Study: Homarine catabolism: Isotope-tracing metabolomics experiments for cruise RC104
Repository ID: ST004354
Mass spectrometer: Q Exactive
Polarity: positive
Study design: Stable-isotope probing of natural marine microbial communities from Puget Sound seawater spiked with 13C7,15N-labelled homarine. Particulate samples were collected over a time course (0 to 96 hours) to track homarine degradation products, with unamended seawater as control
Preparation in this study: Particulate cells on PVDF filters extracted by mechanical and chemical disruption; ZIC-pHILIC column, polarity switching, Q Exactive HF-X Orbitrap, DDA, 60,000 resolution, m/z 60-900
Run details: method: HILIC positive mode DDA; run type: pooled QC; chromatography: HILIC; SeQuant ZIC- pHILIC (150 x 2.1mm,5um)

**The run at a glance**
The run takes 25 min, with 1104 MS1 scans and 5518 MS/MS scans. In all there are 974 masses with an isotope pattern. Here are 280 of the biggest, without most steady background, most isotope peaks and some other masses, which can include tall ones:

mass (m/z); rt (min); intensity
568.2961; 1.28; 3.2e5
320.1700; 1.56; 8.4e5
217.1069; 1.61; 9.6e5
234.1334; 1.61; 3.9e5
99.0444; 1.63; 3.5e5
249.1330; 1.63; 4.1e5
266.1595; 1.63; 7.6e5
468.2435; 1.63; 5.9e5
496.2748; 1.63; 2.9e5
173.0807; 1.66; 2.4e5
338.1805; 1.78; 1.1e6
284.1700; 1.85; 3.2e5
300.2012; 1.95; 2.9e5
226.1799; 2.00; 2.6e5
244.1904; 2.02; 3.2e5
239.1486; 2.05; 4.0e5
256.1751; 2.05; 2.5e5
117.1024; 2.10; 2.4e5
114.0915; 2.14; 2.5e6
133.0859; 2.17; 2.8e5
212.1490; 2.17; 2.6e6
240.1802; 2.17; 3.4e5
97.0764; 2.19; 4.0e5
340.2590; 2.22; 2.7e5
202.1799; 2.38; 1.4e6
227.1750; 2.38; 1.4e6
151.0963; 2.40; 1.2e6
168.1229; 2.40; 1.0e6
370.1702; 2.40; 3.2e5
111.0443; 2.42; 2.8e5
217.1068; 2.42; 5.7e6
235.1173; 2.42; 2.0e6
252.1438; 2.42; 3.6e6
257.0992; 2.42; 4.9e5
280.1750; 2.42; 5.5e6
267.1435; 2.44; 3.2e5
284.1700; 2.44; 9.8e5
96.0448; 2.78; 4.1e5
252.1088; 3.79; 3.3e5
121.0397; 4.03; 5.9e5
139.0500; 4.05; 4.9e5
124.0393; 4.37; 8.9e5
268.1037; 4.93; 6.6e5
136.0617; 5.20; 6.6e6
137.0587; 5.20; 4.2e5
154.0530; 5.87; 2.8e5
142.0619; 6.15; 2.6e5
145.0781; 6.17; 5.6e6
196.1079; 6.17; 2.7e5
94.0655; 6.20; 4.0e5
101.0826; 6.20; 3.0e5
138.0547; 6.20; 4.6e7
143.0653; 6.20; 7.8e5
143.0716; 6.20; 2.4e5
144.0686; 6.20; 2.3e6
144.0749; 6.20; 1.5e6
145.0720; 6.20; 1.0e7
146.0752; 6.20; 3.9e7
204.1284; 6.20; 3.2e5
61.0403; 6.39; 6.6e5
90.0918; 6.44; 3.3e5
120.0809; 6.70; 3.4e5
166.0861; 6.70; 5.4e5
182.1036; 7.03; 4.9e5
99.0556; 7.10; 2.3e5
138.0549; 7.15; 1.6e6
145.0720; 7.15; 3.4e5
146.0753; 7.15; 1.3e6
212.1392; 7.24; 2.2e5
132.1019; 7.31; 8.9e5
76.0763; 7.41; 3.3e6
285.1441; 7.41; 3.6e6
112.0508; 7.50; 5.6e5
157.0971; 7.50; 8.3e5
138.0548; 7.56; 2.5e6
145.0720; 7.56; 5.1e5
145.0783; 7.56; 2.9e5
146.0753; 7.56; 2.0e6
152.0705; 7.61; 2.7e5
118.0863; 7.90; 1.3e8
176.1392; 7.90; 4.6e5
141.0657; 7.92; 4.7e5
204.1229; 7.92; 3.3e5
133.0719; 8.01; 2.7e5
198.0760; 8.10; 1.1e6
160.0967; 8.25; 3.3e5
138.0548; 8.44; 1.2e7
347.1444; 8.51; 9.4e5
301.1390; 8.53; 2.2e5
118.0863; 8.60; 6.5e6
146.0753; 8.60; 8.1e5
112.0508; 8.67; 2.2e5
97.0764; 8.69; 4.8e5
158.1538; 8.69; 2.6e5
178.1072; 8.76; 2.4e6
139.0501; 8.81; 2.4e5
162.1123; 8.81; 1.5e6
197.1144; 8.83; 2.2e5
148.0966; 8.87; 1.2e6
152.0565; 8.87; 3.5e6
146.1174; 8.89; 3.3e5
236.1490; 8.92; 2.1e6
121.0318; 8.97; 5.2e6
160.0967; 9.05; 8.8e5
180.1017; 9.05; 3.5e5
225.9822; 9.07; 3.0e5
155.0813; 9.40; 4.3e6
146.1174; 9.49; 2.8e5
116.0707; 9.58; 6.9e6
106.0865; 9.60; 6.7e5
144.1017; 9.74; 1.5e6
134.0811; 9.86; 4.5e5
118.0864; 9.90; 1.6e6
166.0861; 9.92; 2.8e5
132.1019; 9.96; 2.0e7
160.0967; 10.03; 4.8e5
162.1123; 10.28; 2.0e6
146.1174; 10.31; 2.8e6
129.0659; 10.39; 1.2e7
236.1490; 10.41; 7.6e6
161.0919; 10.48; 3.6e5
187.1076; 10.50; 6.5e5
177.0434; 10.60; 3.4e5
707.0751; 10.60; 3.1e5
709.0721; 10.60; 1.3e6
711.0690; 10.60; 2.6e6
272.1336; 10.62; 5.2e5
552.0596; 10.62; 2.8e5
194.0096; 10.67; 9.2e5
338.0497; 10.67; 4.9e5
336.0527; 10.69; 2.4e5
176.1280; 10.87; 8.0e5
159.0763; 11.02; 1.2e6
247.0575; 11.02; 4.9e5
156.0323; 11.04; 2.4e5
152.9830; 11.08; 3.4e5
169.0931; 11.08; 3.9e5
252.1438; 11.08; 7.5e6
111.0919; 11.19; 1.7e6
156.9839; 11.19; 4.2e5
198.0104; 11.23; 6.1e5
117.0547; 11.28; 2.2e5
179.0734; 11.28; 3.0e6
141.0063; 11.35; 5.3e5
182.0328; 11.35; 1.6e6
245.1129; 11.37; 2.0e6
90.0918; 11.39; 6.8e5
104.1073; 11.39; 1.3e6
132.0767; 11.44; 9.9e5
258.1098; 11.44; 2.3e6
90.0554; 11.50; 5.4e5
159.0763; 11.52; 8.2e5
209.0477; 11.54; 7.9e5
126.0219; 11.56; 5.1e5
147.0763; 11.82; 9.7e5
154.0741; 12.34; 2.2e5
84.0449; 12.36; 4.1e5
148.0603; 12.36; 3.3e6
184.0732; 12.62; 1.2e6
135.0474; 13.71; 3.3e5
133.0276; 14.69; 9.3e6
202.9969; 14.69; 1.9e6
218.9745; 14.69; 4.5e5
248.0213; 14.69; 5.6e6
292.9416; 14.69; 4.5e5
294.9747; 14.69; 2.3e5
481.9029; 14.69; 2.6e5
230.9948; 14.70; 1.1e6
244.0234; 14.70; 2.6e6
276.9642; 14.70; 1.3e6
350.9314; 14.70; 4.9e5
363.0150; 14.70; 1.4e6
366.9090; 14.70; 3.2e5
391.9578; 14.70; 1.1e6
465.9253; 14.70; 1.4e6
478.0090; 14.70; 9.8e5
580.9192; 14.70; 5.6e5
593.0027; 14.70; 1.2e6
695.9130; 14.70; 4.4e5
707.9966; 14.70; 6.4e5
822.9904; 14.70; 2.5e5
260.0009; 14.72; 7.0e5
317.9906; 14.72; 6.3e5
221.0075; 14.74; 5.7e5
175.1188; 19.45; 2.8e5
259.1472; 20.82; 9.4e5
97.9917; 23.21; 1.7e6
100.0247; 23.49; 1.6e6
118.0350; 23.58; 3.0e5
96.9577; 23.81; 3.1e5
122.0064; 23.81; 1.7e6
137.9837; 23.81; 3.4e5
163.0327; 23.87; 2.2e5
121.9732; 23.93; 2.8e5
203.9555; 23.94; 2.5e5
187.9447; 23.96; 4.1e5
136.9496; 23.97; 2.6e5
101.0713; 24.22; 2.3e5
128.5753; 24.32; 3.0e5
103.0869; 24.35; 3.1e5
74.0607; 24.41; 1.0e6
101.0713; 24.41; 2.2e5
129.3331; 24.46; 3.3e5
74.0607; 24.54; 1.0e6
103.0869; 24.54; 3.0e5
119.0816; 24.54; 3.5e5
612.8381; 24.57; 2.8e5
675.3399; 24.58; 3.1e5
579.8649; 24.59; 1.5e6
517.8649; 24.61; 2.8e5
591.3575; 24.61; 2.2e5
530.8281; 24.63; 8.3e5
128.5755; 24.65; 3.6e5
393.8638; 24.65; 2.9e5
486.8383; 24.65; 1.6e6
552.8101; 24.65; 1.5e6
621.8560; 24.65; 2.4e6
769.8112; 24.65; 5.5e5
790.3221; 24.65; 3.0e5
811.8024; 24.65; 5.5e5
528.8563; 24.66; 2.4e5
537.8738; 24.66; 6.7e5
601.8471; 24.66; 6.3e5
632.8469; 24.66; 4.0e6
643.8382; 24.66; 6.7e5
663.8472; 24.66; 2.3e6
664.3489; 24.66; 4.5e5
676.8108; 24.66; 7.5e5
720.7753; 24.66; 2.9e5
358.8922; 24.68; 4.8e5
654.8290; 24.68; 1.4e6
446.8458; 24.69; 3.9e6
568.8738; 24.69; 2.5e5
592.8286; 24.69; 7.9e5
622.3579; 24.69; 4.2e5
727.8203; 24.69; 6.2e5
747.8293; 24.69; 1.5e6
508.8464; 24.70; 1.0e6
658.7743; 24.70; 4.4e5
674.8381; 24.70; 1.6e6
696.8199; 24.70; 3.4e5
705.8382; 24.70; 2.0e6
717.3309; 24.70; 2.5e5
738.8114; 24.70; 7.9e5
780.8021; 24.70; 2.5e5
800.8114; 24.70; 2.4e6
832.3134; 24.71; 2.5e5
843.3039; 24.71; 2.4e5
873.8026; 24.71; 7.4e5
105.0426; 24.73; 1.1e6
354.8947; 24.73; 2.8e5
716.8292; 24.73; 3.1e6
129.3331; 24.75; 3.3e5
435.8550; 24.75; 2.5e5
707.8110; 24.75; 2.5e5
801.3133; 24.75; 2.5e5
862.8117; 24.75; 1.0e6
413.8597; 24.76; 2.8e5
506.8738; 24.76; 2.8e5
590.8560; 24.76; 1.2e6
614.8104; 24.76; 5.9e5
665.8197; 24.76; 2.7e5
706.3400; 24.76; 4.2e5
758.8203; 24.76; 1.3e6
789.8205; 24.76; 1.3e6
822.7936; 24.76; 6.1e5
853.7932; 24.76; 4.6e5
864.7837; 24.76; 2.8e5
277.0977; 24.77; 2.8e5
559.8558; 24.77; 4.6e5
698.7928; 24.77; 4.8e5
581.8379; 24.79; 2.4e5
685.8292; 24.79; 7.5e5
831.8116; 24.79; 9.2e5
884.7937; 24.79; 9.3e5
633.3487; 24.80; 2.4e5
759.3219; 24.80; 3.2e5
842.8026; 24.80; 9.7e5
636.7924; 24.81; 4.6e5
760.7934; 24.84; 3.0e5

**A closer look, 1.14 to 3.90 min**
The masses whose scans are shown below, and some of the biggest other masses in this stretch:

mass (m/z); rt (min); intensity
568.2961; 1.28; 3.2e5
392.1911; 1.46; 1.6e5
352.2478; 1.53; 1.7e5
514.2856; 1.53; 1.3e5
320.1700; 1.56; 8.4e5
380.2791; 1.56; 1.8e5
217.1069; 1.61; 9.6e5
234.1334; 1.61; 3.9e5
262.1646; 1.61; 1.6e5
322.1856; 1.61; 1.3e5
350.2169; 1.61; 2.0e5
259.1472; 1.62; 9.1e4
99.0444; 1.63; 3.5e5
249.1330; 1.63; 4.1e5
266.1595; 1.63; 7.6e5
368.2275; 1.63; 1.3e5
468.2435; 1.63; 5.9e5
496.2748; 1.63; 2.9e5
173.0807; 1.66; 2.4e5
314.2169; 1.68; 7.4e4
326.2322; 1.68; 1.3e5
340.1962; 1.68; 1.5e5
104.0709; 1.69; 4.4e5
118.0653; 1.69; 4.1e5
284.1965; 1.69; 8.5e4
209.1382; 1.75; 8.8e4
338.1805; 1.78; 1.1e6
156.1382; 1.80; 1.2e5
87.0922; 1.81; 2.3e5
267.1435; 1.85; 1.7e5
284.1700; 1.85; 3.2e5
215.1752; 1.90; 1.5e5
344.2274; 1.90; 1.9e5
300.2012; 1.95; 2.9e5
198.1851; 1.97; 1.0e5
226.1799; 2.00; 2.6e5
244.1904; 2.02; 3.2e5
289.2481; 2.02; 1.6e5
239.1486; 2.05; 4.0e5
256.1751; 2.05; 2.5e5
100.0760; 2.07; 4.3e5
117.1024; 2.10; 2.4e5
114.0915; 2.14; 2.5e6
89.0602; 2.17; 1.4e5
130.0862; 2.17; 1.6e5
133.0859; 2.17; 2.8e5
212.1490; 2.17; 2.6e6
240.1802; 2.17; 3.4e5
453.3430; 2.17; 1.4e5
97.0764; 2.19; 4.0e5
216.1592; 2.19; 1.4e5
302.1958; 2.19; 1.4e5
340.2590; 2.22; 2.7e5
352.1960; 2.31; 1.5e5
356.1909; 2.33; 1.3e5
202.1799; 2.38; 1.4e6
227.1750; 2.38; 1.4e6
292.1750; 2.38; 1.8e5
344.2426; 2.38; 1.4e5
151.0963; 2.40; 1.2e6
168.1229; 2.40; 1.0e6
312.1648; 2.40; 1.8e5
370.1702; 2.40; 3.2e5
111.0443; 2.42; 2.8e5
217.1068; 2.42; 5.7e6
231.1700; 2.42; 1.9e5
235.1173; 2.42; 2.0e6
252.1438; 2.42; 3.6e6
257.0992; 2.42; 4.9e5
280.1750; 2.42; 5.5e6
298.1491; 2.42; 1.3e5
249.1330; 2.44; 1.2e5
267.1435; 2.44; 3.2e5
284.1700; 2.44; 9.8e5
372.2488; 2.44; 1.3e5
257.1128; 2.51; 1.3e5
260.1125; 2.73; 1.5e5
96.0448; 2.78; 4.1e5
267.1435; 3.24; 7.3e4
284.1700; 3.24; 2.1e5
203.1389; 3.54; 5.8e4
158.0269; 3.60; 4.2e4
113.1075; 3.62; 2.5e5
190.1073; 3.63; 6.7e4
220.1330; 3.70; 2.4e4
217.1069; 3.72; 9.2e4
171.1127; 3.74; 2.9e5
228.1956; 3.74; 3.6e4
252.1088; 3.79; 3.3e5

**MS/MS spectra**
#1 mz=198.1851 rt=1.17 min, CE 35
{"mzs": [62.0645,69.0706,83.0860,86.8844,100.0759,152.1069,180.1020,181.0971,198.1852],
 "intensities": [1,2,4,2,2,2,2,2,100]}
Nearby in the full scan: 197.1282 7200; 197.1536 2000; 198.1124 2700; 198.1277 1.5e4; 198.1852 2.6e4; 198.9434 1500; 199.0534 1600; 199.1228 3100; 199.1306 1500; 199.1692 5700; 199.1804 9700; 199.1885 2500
The ion is C12H24NO+.

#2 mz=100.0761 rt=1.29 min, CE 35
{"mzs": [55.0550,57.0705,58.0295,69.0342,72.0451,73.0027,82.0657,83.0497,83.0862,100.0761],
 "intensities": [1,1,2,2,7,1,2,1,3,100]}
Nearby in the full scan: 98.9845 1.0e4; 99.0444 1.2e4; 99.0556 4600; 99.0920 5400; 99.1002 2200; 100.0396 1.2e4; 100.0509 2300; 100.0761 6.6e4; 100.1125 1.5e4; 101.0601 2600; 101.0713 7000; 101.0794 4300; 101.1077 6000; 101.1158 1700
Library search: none. No confident formula. Losses from the precursor: H2O to 82.0657, C2H4 to 72.0451, CH5N to 69.0342, C3H6 to 58.0295. Small ions: 83.0497 C5H7O+, 82.0657 C5H8N+.

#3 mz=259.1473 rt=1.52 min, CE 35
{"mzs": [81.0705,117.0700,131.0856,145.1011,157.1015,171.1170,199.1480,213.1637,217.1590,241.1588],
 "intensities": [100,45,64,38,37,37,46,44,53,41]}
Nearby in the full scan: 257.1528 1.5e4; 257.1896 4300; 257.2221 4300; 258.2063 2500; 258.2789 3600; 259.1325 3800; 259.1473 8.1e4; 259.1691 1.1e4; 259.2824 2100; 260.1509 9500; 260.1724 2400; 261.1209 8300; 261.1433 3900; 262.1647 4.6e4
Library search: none. No confident formula. Small ions: 171.1170 C13H15+, 157.1015 C12H13+, 145.1011 C11H13+, 131.0856 C10H11+, 117.0700 C9H9+, 81.0705 C6H9+.

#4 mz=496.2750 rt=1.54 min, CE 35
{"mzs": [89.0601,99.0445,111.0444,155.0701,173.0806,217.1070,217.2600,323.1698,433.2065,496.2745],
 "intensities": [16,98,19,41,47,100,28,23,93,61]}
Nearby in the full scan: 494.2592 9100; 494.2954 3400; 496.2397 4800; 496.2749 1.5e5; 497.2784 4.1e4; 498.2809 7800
Ion formula probably C22H42NO11+. (p = 0.53).
Peak formulas, by exact mass: 496.2745 C22H42NO11+ precursor; 217.1070 C10H17O5+; 173.0806 C8H13O4+; 155.0701 C8H11O3+; 111.0444 C6H7O2+; 99.0445 C5H7O2+; 89.0601 C4H9O2+

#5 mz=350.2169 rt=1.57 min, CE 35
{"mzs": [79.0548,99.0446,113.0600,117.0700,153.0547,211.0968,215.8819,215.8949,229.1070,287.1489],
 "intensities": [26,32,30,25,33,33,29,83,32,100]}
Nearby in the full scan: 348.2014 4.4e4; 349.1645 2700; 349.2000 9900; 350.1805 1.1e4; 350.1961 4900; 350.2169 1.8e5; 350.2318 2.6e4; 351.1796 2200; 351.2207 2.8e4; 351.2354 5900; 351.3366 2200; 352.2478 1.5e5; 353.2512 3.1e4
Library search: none. No confident formula. Small ions: 117.0700 C9H9+, 113.0600 C6H9O2+, 99.0446 C5H7O2+, 79.0548 C6H7+.

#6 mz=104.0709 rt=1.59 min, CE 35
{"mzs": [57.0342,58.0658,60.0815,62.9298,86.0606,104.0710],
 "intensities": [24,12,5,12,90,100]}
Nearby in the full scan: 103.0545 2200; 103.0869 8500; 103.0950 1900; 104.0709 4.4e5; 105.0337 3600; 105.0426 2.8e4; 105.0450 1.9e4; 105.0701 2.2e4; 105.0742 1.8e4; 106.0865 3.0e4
[M+H]+ of C4H9NO2, probably 3-aminoisobutanoic acid, CC(CN)C(=O)O. (p = 0.80).
Peak formulas, by exact mass: 104.0710 C4H10NO2+ precursor; 86.0606 C4H8NO+ (H2O lost); 60.0815 C3H10N+ (CO2 lost); 58.0658 C3H8N+ (CH2O2 lost); 57.0342 C3H5O+ (CH5NO lost)
Ranked candidates for C4H9NO2 [M+H]+: 3-aminoisobutanoic acid, CC(CN)C(=O)O (0.80); other (0.20)

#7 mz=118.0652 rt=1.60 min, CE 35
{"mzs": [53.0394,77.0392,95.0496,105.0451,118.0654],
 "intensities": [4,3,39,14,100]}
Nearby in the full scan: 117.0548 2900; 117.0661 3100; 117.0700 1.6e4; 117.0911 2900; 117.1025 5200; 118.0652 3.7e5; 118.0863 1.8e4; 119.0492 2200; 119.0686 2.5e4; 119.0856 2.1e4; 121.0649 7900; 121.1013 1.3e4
Ion formula probably C8H8N+.

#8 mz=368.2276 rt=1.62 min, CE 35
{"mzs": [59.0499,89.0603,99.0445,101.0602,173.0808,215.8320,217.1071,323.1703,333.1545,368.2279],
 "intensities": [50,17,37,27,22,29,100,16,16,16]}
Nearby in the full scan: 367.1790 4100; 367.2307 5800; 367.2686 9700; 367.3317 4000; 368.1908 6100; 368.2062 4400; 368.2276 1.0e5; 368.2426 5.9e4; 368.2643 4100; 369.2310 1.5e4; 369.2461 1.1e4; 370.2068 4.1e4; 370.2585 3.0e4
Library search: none. No confident formula. Losses from the precursor: C2H7N to 323.1703. Small ions: 101.0602 C5H9O2+, 99.0445 C5H7O2+, 89.0603 C4H9O2+. Possible markers: 89.0603 (polyethylene glycol unit).

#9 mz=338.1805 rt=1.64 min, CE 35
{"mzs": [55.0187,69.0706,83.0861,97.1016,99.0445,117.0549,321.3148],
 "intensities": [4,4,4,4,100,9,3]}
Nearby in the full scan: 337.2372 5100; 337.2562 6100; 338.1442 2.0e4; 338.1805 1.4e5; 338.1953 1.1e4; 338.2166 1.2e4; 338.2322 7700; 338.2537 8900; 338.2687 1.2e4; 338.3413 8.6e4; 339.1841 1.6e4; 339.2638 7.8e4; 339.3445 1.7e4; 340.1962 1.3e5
Tentatively C=CC(=O)OCCOCCOCCOCCOCCC(=O)O (C14H24O8, [M+NH4]+). (p = 0.66) Likely class: Carboxylic acids and derivatives. The spectrum may be mixed.
Peak formulas, by exact mass: 117.0549 C5H9O3+; 99.0445 C5H7O2+; 83.0861 C6H11+; 69.0706 C5H9+
Ranked candidates for C14H24O8 [M+NH4]+: C=CC(=O)OCCOCCOCCOCCOCCC(=O)O (0.66); C=C1C(=O)OCCOCCOCCOCCOCCOC1O (in silico) (0.03); other (0.31)

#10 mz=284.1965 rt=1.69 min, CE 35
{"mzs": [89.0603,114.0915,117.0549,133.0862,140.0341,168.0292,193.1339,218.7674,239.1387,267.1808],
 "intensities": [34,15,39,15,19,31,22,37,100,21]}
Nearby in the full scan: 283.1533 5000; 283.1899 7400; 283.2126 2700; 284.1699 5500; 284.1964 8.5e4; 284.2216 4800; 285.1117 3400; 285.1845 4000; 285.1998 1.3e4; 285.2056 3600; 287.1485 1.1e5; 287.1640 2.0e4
Ion formula probably C14H26N3O3+. A better scan would help confirm this. (p = 0.84).
Peak formulas, by exact mass: 239.1387 C12H19N2O3+ (C2H7N lost); 193.1339 C11H17N2O+ (C3H9NO2 lost); 140.0341 C6H6NO3+ (C8H20N2 lost); 117.0549 C5H9O3+ (C9H17N3 lost); 114.0915 C6H12NO+ (C8H14N2O2 lost)

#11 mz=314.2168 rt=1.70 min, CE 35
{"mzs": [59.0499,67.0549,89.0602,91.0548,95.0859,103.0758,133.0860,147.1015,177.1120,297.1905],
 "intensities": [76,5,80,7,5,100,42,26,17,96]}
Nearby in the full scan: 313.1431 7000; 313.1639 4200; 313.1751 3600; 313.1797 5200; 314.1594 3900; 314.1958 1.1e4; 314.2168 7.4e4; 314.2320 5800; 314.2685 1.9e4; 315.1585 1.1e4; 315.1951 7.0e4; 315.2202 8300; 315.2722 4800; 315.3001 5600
[M+NH4]+ of C13H28O7, probably hexaethylene glycol monomethyl ether, COCCOCCOCCOCCOCCOCCO. (p = 0.77). Likely class: Organooxygen compounds.
Peak formulas, by exact mass: 147.1015 C7H15O3+ (*CCOCCOCCOC); 133.0860 C6H13O3+; 103.0758 C5H11O2+ (*CCOCCOC); 95.0859 C7H11+; 91.0548 C7H7+; 89.0602 C4H9O2+; 67.0549 C5H7+; 59.0499 C3H7O+
Ranked candidates for C13H28O7 [M+NH4]+: hexaethylene glycol monomethyl ether, COCCOCCOCCOCCOCCOCCO (0.77); other (0.23)

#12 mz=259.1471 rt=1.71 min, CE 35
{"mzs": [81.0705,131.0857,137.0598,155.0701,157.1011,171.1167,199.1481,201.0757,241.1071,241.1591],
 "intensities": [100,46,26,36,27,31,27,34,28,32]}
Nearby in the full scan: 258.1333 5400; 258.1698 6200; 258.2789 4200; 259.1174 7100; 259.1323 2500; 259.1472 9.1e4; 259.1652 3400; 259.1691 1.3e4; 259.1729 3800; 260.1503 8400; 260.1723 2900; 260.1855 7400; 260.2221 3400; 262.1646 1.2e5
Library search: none. No confident formula. Small ions: 157.1011 C12H13+, 131.0857 C10H11+, 81.0705 C6H9+.

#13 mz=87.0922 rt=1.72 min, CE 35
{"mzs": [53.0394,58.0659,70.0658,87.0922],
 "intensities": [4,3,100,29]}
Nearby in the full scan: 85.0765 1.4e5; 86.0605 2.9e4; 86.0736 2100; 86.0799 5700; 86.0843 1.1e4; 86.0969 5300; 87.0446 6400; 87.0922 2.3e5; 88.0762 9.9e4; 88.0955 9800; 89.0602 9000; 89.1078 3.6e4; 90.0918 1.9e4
C4H11N2+; most likely C4H10N2 as [M+H]+. No structure assigned. (p = 0.87).
Peak formulas, by exact mass: 87.0922 C4H11N2+ precursor; 70.0658 C4H8N+ (NH3 lost)

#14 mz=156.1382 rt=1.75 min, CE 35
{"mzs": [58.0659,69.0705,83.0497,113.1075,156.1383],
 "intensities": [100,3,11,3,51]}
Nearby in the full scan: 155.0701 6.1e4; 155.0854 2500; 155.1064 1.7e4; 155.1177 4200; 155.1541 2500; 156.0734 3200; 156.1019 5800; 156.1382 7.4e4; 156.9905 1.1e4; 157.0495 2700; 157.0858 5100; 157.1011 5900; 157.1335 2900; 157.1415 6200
[M+H]+ of C9H17NO, probably Triacetonamine, CC1(C)CC(=O)CC(C)(C)N1. (p = 0.83). Likely class: Piperidines.
Peak formulas, by exact mass: 156.1383 C9H18NO+ precursor; 83.0497 C5H7O+ (C4H11N lost); 58.0659 C3H8N+ (C6H10O lost)
Ranked candidates for C9H17NO [M+H]+: Triacetonamine, CC1(C)CC(=O)CC(C)(C)N1 (0.83); other (0.17)

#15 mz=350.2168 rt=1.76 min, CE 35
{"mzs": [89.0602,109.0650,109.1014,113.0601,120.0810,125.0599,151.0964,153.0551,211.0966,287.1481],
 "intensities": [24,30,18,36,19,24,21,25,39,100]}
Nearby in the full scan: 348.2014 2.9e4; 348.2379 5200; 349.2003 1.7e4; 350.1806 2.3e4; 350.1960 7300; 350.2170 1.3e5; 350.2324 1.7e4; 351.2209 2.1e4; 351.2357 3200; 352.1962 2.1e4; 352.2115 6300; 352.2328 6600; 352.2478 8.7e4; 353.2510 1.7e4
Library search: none. No confident formula. Small ions: 125.0599 C7H9O2+, 120.0810 C8H10N+, 113.0601 C6H9O2+, 109.1014 C8H13+, 109.0650 C7H9O+, 89.0602 C4H9O2+. Possible markers: 120.0810 (phenylalanine immonium), 89.0602 (polyethylene glycol unit).

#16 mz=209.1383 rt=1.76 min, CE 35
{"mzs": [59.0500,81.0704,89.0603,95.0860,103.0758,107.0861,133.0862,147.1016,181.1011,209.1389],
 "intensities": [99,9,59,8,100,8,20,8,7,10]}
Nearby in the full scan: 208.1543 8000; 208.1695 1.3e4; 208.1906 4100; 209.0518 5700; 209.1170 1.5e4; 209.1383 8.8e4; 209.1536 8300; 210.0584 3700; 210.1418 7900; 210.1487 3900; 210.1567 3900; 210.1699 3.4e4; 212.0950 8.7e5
[M+H]+ of C9H20O5, probably COCCOCCOCCOCCO. (p = 0.80). Likely class: Organooxygen compounds.
Peak formulas, by exact mass: 209.1389 C9H21O5+ precursor; 147.1016 C7H15O3+ (*CCOCCOCCOC); 133.0862 C6H13O3+ (C3H8O2 lost); 107.0861 C8H11+; 103.0758 C5H11O2+ (*CCOCCOC); 95.0860 C7H11+; 89.0603 C4H9O2+ (C5H12O3 lost); 81.0704 C6H9+; 59.0500 C3H7O+ (C6H14O4 lost)
Ranked candidates for C9H20O5 [M+H]+: COCCOCCOCCOCCO (0.80); other (0.20)

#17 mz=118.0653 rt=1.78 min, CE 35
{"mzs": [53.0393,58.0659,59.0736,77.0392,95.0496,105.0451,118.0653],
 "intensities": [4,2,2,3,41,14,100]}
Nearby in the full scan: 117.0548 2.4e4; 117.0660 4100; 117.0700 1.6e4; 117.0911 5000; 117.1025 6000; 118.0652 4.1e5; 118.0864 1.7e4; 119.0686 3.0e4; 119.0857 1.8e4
Ion formula probably C8H8N+.

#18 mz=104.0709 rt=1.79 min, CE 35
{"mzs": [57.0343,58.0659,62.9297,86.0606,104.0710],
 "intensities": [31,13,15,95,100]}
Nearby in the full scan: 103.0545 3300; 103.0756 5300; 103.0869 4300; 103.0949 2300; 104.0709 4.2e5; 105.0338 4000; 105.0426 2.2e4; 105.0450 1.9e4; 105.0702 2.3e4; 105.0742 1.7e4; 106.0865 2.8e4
[M+H]+ of C4H9NO2, probably 3-aminoisobutanoic acid, CC(CN)C(=O)O. (p = 0.80).
Peak formulas, by exact mass: 104.0710 C4H10NO2+ precursor; 86.0606 C4H8NO+ (H2O lost); 58.0659 C3H8N+ (CH2O2 lost); 57.0343 C3H5O+ (CH5NO lost)
Ranked candidates for C4H9NO2 [M+H]+: 3-aminoisobutanoic acid, CC(CN)C(=O)O (0.80); other (0.20)

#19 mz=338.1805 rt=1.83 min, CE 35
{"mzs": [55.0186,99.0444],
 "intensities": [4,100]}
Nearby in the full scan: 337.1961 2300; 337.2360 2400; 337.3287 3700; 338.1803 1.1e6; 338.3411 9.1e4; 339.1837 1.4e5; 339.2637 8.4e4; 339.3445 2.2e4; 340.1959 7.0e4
Tentatively C=CC(=O)OCCOCCOCCOCCOCCC(=O)O (C14H24O8, [M+NH4]+). (p = 0.67). Likely class: Carboxylic acids and derivatives.
Peak formulas, by exact mass: 99.0444 C5H7O2+; 55.0186 C3H3O+
Ranked candidates for C14H24O8 [M+NH4]+: C=CC(=O)OCCOCCOCCOCCOCCC(=O)O (0.67); C=C1C(=O)OCCOCCOCCOCCOCCOC1O (in silico) (0.03); other (0.30)

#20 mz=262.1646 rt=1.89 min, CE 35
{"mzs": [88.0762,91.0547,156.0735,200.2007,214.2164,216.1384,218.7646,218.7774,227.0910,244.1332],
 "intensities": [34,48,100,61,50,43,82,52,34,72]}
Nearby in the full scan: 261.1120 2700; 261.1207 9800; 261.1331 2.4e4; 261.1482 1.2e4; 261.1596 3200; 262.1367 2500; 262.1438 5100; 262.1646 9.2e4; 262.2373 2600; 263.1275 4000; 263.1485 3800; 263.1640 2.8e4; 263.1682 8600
Ion formula probably C12H24NO5+. Another ion of the same compound would help confirm this.

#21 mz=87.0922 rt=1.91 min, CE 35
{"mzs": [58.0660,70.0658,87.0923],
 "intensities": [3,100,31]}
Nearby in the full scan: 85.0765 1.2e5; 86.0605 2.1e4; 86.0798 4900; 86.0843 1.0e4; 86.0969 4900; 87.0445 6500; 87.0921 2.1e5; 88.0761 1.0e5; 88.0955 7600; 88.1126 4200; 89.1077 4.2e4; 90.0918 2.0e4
C4H11N2+; most likely C4H10N2 as [M+H]+. No structure assigned. (p = 0.85).
Peak formulas, by exact mass: 87.0923 C4H11N2+ precursor; 70.0658 C4H8N+ (NH3 lost)
Ranked candidates for C4H10N2 [M+H]+: 2-methylprop-1-ene-1,1-diamine, CC(C)=C(N)N (0.11); 1-imino-2-methylpropan-2-amine, CC(C)(N)C=N (0.04); but-3-ene-1,1-diamine, C=CCC(N)N (0.04); 2-(methylideneamino)propan-2-amine, C=NC(C)(C)N (0.04); pyrrolidin-3-amine, NC1CCNC1 (0.03); other (0.74)

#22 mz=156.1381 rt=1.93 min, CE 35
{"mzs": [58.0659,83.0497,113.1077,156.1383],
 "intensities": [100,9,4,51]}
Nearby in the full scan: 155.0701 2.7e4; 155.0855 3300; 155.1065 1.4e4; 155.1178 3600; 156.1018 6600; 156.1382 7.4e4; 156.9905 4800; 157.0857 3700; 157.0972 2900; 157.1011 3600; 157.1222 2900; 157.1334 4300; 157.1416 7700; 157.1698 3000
[M+H]+ of C9H17NO, probably Triacetonamine, CC1(C)CC(=O)CC(C)(C)N1. (p = 0.84). Likely class: Piperidines.
Peak formulas, by exact mass: 156.1383 C9H18NO+ precursor; 83.0497 C5H7O+ (C4H11N lost); 58.0659 C3H8N+ (C6H10O lost)
Ranked candidates for C9H17NO [M+H]+: Triacetonamine, CC1(C)CC(=O)CC(C)(C)N1 (0.84); other (0.16)

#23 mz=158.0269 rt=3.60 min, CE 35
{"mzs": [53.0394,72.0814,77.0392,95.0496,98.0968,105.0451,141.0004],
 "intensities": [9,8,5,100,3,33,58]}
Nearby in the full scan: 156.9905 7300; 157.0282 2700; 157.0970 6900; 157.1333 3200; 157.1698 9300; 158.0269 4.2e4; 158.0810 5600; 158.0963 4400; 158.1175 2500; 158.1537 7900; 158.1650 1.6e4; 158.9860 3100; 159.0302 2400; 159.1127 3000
The ion is C6H8NO2S+. (p = 1.00). Likely class: Benzene and substituted derivatives.
Peak formulas, by exact mass: 141.0004 C6H5O2S+ (NH3 lost); 95.0496 C6H7O+ (HNOS lost); 77.0392 C6H5+ (H3NO2S lost); 53.0394 C4H5+ (C2H3NO2S lost)

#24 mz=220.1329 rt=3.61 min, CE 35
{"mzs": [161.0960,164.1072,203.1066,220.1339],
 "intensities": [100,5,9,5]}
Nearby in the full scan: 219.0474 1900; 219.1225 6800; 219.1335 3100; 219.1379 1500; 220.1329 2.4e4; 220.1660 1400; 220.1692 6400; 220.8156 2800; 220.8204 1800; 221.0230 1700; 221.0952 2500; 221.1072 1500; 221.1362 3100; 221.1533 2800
The ion is C13H18NO2+. (p = 0.98).
Peak formulas, by exact mass: 220.1339 C13H18NO2+ precursor; 203.1066 C13H15O2+ (NH3 lost); 164.1072 C10H14NO+ (C3H4O lost); 161.0960 C11H13O+ (C2H5NO lost)

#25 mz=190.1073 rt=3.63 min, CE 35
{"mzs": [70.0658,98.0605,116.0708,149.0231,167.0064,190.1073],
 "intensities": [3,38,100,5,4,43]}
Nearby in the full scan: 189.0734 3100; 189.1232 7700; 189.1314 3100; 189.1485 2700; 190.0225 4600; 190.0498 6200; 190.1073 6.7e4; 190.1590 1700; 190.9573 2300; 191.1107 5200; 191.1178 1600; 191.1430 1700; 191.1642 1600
The ion is C8H16NO4+. (p = 1.00). Likely class: Carboxylic acids and derivatives.
Peak formulas, by exact mass: 190.1073 C8H16NO4+ precursor; 116.0708 C5H10NO2+ (C3H6O2 lost); 98.0605 C5H8NO+ (C3H8O3 lost)

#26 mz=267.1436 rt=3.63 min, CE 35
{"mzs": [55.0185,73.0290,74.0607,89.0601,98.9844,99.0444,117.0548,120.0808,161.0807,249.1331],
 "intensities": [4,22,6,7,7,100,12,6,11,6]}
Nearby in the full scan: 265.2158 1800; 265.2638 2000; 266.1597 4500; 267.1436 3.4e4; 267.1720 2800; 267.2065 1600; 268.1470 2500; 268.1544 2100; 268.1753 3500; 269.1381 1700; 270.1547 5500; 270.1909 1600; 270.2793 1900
C11H23O7+; most likely C11H22O7 as [M+H]+. No structure assigned. (p = 0.98).
Peak formulas, by exact mass: 249.1331 C11H21O6+ (H2O lost); 161.0807 C7H13O4+ (C4H10O3 lost); 117.0548 C5H9O3+ (C6H14O4 lost); 99.0444 C5H7O2+; 89.0601 C4H9O2+ (C7H14O5 lost); 73.0290 C3H5O2+ (C8H18O5 lost); 55.0185 C3H3O+
Ranked candidates for C11H22O7 [M+H]+: O=C(O)CCOCCOCCOCCOCCO (in silico) (0.04); O=C(CCO)OCCOCCOCCOCCO (in silico) (0.03); O=C(CCOCCO)OCCOCCOCCO (in silico) (0.03); other (0.90)

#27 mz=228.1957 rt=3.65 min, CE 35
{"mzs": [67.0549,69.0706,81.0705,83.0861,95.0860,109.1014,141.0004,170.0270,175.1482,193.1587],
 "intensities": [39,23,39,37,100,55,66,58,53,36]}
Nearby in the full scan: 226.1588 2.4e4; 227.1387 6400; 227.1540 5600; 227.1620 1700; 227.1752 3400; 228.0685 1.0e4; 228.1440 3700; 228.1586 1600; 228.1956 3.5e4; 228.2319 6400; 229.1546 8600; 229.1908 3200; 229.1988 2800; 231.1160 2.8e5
The ion is C13H26NO2+. (p = 1.00).
Peak formulas, by exact mass: 193.1587 C13H21O+ (H2O + NH3 lost); 175.1482 C13H19+ (2 H2O + NH3 lost); 109.1014 C8H13+ (C5H13NO2 lost); 95.0860 C7H11+ (C6H15NO2 lost); 83.0861 C6H11+ (C7H15NO2 lost); 81.0705 C6H9+ (C7H17NO2 lost); 69.0706 C5H9+ (C8H17NO2 lost); 67.0549 C5H7+ (C8H19NO2 lost)

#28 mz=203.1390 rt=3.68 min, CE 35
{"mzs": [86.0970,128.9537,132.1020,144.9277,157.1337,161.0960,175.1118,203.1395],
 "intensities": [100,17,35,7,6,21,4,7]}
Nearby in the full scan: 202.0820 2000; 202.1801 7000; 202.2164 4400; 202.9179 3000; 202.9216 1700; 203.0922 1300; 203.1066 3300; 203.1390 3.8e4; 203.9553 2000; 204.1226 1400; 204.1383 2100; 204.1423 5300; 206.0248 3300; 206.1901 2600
C9H19N2O3+; most likely C9H18N2O3 as [M+H]+. No structure assigned. (p = 0.98). Likely class: Carboxylic acids and derivatives.
Peak formulas, by exact mass: 203.1395 C9H19N2O3+ precursor; 157.1337 C8H17N2O+ (CH2O2 lost); 132.1020 C6H14NO2+ (C3H5NO lost); 86.0970 C5H12N+ (C4H7NO3 lost)
Ranked candidates for C9H18N2O3 [M+H]+: Ala-Ile, CCC(C)C(NC(=O)C(C)N)C(=O)O (0.11); Ala-Leu, CC(C)CC(NC(=O)C(C)N)C(=O)O (0.06); other (0.83)

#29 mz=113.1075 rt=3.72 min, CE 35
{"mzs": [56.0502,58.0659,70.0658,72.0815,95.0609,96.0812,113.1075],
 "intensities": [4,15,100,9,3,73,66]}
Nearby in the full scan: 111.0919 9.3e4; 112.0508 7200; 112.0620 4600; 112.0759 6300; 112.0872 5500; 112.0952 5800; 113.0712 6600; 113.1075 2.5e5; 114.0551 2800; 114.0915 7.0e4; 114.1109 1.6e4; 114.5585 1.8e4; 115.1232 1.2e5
C6H13N2+; most likely C6H12N2 as [M+H]+. No structure assigned. (p = 0.96).
Peak formulas, by exact mass: 113.1075 C6H13N2+ precursor; 96.0812 C6H10N+ (NH3 lost); 72.0815 C4H10N+ (C2H3N lost); 70.0658 C4H8N+ (C2H5N lost); 58.0659 C3H8N+ (C3H5N lost)

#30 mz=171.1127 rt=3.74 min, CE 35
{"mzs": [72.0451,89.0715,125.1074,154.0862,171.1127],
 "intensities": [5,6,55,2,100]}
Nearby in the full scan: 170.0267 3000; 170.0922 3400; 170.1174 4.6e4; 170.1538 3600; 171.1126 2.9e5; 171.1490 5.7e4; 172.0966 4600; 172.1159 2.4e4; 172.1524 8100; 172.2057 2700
C8H15N2O2+; most likely C8H14N2O2 as [M+H]+. No structure assigned. (p = 0.85). Likely class: Carboxylic acids and derivatives.
Peak formulas, by exact mass: 171.1127 C8H15N2O2+ precursor; 154.0862 C8H12NO2+ (NH3 lost); 125.1074 C7H13N2+ (CH2O2 lost); 89.0715 C3H9N2O+ (C5H6O lost); 72.0451 C3H6NO+ (C5H9NO lost)

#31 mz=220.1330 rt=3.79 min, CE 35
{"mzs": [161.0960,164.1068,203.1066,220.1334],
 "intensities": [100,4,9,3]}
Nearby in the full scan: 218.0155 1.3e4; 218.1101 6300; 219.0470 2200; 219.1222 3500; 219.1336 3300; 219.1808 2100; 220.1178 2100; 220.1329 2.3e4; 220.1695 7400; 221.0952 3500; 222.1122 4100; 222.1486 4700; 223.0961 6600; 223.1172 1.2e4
The ion is C13H18NO2+. (p = 0.98).
Peak formulas, by exact mass: 220.1334 C13H18NO2+ precursor; 203.1066 C13H15O2+ (NH3 lost); 164.1068 C10H14NO+ (C3H4O lost); 161.0960 C11H13O+ (C2H5NO lost)

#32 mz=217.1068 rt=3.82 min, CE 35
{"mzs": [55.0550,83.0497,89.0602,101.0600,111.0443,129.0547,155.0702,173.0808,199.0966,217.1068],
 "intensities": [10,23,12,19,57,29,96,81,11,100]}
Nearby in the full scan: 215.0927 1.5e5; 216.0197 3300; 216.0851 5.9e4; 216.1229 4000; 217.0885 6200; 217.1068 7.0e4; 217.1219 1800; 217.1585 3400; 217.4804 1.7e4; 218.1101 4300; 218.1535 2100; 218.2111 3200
The ion is C10H17O5+. (p = 0.99).
Peak formulas, by exact mass: 217.1068 C10H17O5+ precursor; 199.0966 C10H15O4+ (H2O lost); 173.0808 C8H13O4+ (C2H4O lost); 155.0702 C8H11O3+ (C2H6O2 lost); 129.0547 C6H9O3+ (C4H8O2 lost); 111.0443 C6H7O2+ (C4H10O3 lost); 101.0600 C5H9O2+ (C5H8O3 lost); 89.0602 C4H9O2+ (C6H8O3 lost); 83.0497 C5H7O+ (C5H10O4 lost); 55.0550 C4H7+ (C6H10O5 lost)

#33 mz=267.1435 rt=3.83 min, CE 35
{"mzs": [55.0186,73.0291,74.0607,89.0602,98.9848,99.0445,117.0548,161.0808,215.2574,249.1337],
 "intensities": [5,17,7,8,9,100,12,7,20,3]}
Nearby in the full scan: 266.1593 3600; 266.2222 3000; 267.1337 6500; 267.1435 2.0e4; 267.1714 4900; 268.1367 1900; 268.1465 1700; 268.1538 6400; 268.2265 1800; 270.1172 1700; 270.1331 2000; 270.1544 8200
C11H23O7+; most likely C11H22O7 as [M+H]+. No structure assigned. (p = 0.97).
Peak formulas, by exact mass: 161.0808 C7H13O4+ (C4H10O3 lost); 117.0548 C5H9O3+ (C6H14O4 lost); 99.0445 C5H7O2+; 89.0602 C4H9O2+ (C7H14O5 lost); 73.0291 C3H5O2+ (C8H18O5 lost); 55.0186 C3H3O+
Ranked candidates for C11H22O7 [M+H]+: O=C(O)CCOCCOCCOCCOCCO (in silico) (0.04); O=C(CCO)OCCOCCOCCOCCO (in silico) (0.03); O=C(CCOCCO)OCCOCCOCCO (in silico) (0.03); other (0.90)

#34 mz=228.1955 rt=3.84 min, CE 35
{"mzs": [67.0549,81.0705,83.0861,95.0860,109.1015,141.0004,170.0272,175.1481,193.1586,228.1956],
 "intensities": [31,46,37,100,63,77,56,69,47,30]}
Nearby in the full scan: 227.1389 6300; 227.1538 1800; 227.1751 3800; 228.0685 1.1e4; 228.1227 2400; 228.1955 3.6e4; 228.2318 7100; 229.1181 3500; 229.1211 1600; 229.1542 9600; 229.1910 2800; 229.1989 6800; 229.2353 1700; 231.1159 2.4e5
The ion is C13H26NO2+. (p = 1.00).
Peak formulas, by exact mass: 228.1956 C13H26NO2+ precursor; 193.1586 C13H21O+ (H2O + NH3 lost); 175.1481 C13H19+ (2 H2O + NH3 lost); 109.1015 C8H13+ (C5H13NO2 lost); 95.0860 C7H11+ (C6H15NO2 lost); 83.0861 C6H11+ (C7H15NO2 lost); 81.0705 C6H9+ (C7H17NO2 lost); 67.0549 C5H7+ (C8H19NO2 lost)

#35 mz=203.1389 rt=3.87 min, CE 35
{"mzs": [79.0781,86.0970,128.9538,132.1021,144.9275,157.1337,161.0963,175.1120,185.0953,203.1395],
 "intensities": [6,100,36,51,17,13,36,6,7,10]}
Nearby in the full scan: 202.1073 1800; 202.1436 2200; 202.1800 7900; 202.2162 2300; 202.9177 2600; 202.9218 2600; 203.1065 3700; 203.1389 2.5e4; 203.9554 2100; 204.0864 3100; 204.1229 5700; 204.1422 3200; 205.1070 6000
C9H19N2O3+; most likely C9H18N2O3 as [M+H]+. No structure assigned. (p = 0.98).
Peak formulas, by exact mass: 203.1395 C9H19N2O3+ precursor; 157.1337 C8H17N2O+ (CH2O2 lost); 132.1021 C6H14NO2+ (C3H5NO lost); 86.0970 C5H12N+ (C4H7NO3 lost)
Ranked candidates for C9H18N2O3 [M+H]+: Ala-Ile, CCC(C)C(NC(=O)C(C)N)C(=O)O (0.11); Ala-Leu, CC(C)CC(NC(=O)C(C)N)C(=O)O (0.06); other (0.83)

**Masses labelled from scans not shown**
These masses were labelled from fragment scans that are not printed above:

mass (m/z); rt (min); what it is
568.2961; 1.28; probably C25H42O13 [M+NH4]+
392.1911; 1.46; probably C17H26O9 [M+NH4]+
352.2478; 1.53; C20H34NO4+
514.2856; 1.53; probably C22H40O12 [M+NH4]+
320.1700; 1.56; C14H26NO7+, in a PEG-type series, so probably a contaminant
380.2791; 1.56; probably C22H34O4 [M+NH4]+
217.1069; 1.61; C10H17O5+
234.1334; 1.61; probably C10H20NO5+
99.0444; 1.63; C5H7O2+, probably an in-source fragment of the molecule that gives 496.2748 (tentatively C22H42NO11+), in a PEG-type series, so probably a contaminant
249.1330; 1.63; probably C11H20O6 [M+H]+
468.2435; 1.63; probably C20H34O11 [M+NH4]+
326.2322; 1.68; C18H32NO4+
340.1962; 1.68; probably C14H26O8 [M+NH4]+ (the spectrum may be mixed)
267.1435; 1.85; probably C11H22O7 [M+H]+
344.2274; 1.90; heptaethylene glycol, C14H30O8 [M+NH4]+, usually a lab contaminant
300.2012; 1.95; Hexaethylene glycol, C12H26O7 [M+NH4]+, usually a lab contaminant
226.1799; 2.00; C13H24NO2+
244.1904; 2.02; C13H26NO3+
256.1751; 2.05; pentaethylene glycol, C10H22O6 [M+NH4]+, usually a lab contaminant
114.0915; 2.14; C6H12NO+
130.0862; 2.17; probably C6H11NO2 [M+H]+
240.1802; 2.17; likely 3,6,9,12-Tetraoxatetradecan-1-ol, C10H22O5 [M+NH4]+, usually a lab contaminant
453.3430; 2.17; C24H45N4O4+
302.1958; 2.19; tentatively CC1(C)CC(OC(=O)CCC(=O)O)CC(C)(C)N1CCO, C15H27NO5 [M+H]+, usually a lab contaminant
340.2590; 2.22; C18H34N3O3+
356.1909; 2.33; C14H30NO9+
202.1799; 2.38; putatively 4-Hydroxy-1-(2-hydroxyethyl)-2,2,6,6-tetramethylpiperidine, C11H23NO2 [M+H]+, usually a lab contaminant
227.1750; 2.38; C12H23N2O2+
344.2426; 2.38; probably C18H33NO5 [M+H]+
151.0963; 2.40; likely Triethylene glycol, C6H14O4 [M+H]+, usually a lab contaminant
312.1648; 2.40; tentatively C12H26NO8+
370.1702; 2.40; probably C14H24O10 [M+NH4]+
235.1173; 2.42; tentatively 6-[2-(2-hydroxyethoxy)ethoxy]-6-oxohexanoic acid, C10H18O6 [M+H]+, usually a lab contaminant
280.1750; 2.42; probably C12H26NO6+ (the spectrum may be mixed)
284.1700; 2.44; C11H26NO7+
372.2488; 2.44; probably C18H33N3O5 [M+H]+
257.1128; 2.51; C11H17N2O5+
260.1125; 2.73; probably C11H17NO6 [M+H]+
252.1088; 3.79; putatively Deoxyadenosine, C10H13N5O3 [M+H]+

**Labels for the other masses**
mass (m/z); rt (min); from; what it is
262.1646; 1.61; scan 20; tentatively C12H24NO5+
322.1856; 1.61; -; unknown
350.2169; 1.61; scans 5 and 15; unknown
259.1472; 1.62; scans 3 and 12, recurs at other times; unknown (perhaps background, or a peak's tail)
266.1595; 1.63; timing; probably [M+NH4]+ of the molecule that gives 249.1330 (C11H20O6)
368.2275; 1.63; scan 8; unknown
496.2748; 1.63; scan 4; tentatively C22H42NO11+, in a PEG-type series, so probably a contaminant
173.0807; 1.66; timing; probably an in-source fragment of the molecule that gives 496.2748 (tentatively C22H42NO11+), in a PEG-type series, so probably a contaminant
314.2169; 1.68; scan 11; likely hexaethylene glycol monomethyl ether, C13H28O7 [M+NH4]+, usually a lab contaminant
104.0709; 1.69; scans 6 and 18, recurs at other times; likely 3-aminoisobutanoic acid, C4H9NO2 [M+H]+ (perhaps background, or a peak's tail)
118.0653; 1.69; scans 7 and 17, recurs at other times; tentatively C8H8N+ (perhaps background, or a peak's tail)
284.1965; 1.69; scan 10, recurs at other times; tentatively C14H26N3O3+ (perhaps background, or a peak's tail)
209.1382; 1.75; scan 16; likely COCCOCCOCCOCCO, C9H20O5 [M+H]+, usually a lab contaminant
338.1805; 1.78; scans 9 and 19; tentatively C=CC(=O)OCCOCCOCCOCCOCCC(=O)O, C14H24O8 [M+NH4]+ (the spectrum may be mixed), usually a lab contaminant
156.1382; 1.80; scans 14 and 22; likely Triacetonamine, C9H17NO [M+H]+, usually a lab contaminant
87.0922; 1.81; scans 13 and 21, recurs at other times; probably C4H10N2 [M+H]+ (perhaps background, or a peak's tail)
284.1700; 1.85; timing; probably [M+NH4]+ of the molecule that gives 267.1435 (C11H22O7)
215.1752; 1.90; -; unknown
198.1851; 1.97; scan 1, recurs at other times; probably C12H24NO+ (perhaps background, or a peak's tail)
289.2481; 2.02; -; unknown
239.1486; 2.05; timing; probably [M+H]+ of the molecule that gives 256.1751 (pentaethylene glycol), usually a lab contaminant
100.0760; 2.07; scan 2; unknown
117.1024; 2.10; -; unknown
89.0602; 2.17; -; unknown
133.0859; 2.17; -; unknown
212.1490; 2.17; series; likely an ethoxylated polymer, one of a series 44.026 Da apart in neutral mass
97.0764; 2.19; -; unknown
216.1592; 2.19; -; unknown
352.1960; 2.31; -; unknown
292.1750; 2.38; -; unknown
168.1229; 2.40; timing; probably [M+NH4]+ of the molecule that gives 151.0963 (likely Triethylene glycol), usually a lab contaminant
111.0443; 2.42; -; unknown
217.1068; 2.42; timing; probably [M+H-H2O]+ of the molecule that gives 235.1173 (C10H18O6), usually a lab contaminant
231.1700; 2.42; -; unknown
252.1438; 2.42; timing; probably [M+NH4]+ of the molecule that gives 235.1173 (C10H18O6), usually a lab contaminant
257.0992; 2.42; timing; probably [M+Na]+ of the molecule that gives 235.1173 (C10H18O6), usually a lab contaminant
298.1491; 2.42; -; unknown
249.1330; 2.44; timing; probably [M+H-H2O]+ of the molecule that gives 284.1700 (C11H22O7)
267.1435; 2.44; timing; probably [M+H]+ of the molecule that gives 284.1700 (C11H22O7)
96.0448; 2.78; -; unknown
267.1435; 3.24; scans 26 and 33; probably C11H22O7 [M+H]+
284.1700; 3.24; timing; probably [M+NH4]+ of the molecule that gives 267.1435 (C11H22O7)
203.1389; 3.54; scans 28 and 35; probably C9H18N2O3 [M+H]+
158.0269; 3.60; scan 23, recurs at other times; C6H8NO2S+ (perhaps background, or a peak's tail)
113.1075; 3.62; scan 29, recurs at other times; probably C6H12N2 [M+H]+ (perhaps background, or a peak's tail)
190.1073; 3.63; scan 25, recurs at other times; C8H16NO4+ (perhaps background, or a peak's tail)
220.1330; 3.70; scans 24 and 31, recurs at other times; C13H18NO2+ (perhaps background, or a peak's tail)
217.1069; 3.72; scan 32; C10H17O5+
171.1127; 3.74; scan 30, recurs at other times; probably C8H14N2O2 [M+H]+ (perhaps background, or a peak's tail)
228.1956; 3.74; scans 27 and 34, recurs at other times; C13H26NO2+ (perhaps background, or a peak's tail)

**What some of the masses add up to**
- At 1.63 min, 2 masses probably come from one molecule, C11H20O6: 249.1330 [M+H]+ and 266.1595 [M+NH4]+.
- At 1.85 min, 2 masses probably come from one molecule, C11H22O7: 267.1435 [M+H]+ and 284.1700 [M+NH4]+.
- At 2.05 min, 2 masses probably come from one molecule, pentaethylene glycol (C10H22O6), usually a lab contaminant: 256.1751 [M+NH4]+ and 239.1486 [M+H]+.
- At 2.40 min, 2 masses probably come from one molecule, likely Triethylene glycol (C6H14O4), usually a lab contaminant: 151.0963 [M+H]+ and 168.1229 [M+NH4]+.
- At 2.42 min, 4 masses probably come from one molecule, tentatively 6-[2-(2-hydroxyethoxy)ethoxy]-6-oxohexanoic acid (C10H18O6), usually a lab contaminant: 235.1173 [M+H]+, 257.0992 [M+Na]+, 252.1438 [M+NH4]+ and 217.1068 [M+H-H2O]+.
- At 2.44 min, 3 masses probably come from one molecule, C11H22O7: 284.1700 [M+NH4]+, 267.1435 [M+H]+ and 249.1330 [M+H-H2O]+.
- At 3.24 min, 2 masses probably come from one molecule, C11H22O7: 267.1435 [M+H]+ and 284.1700 [M+NH4]+.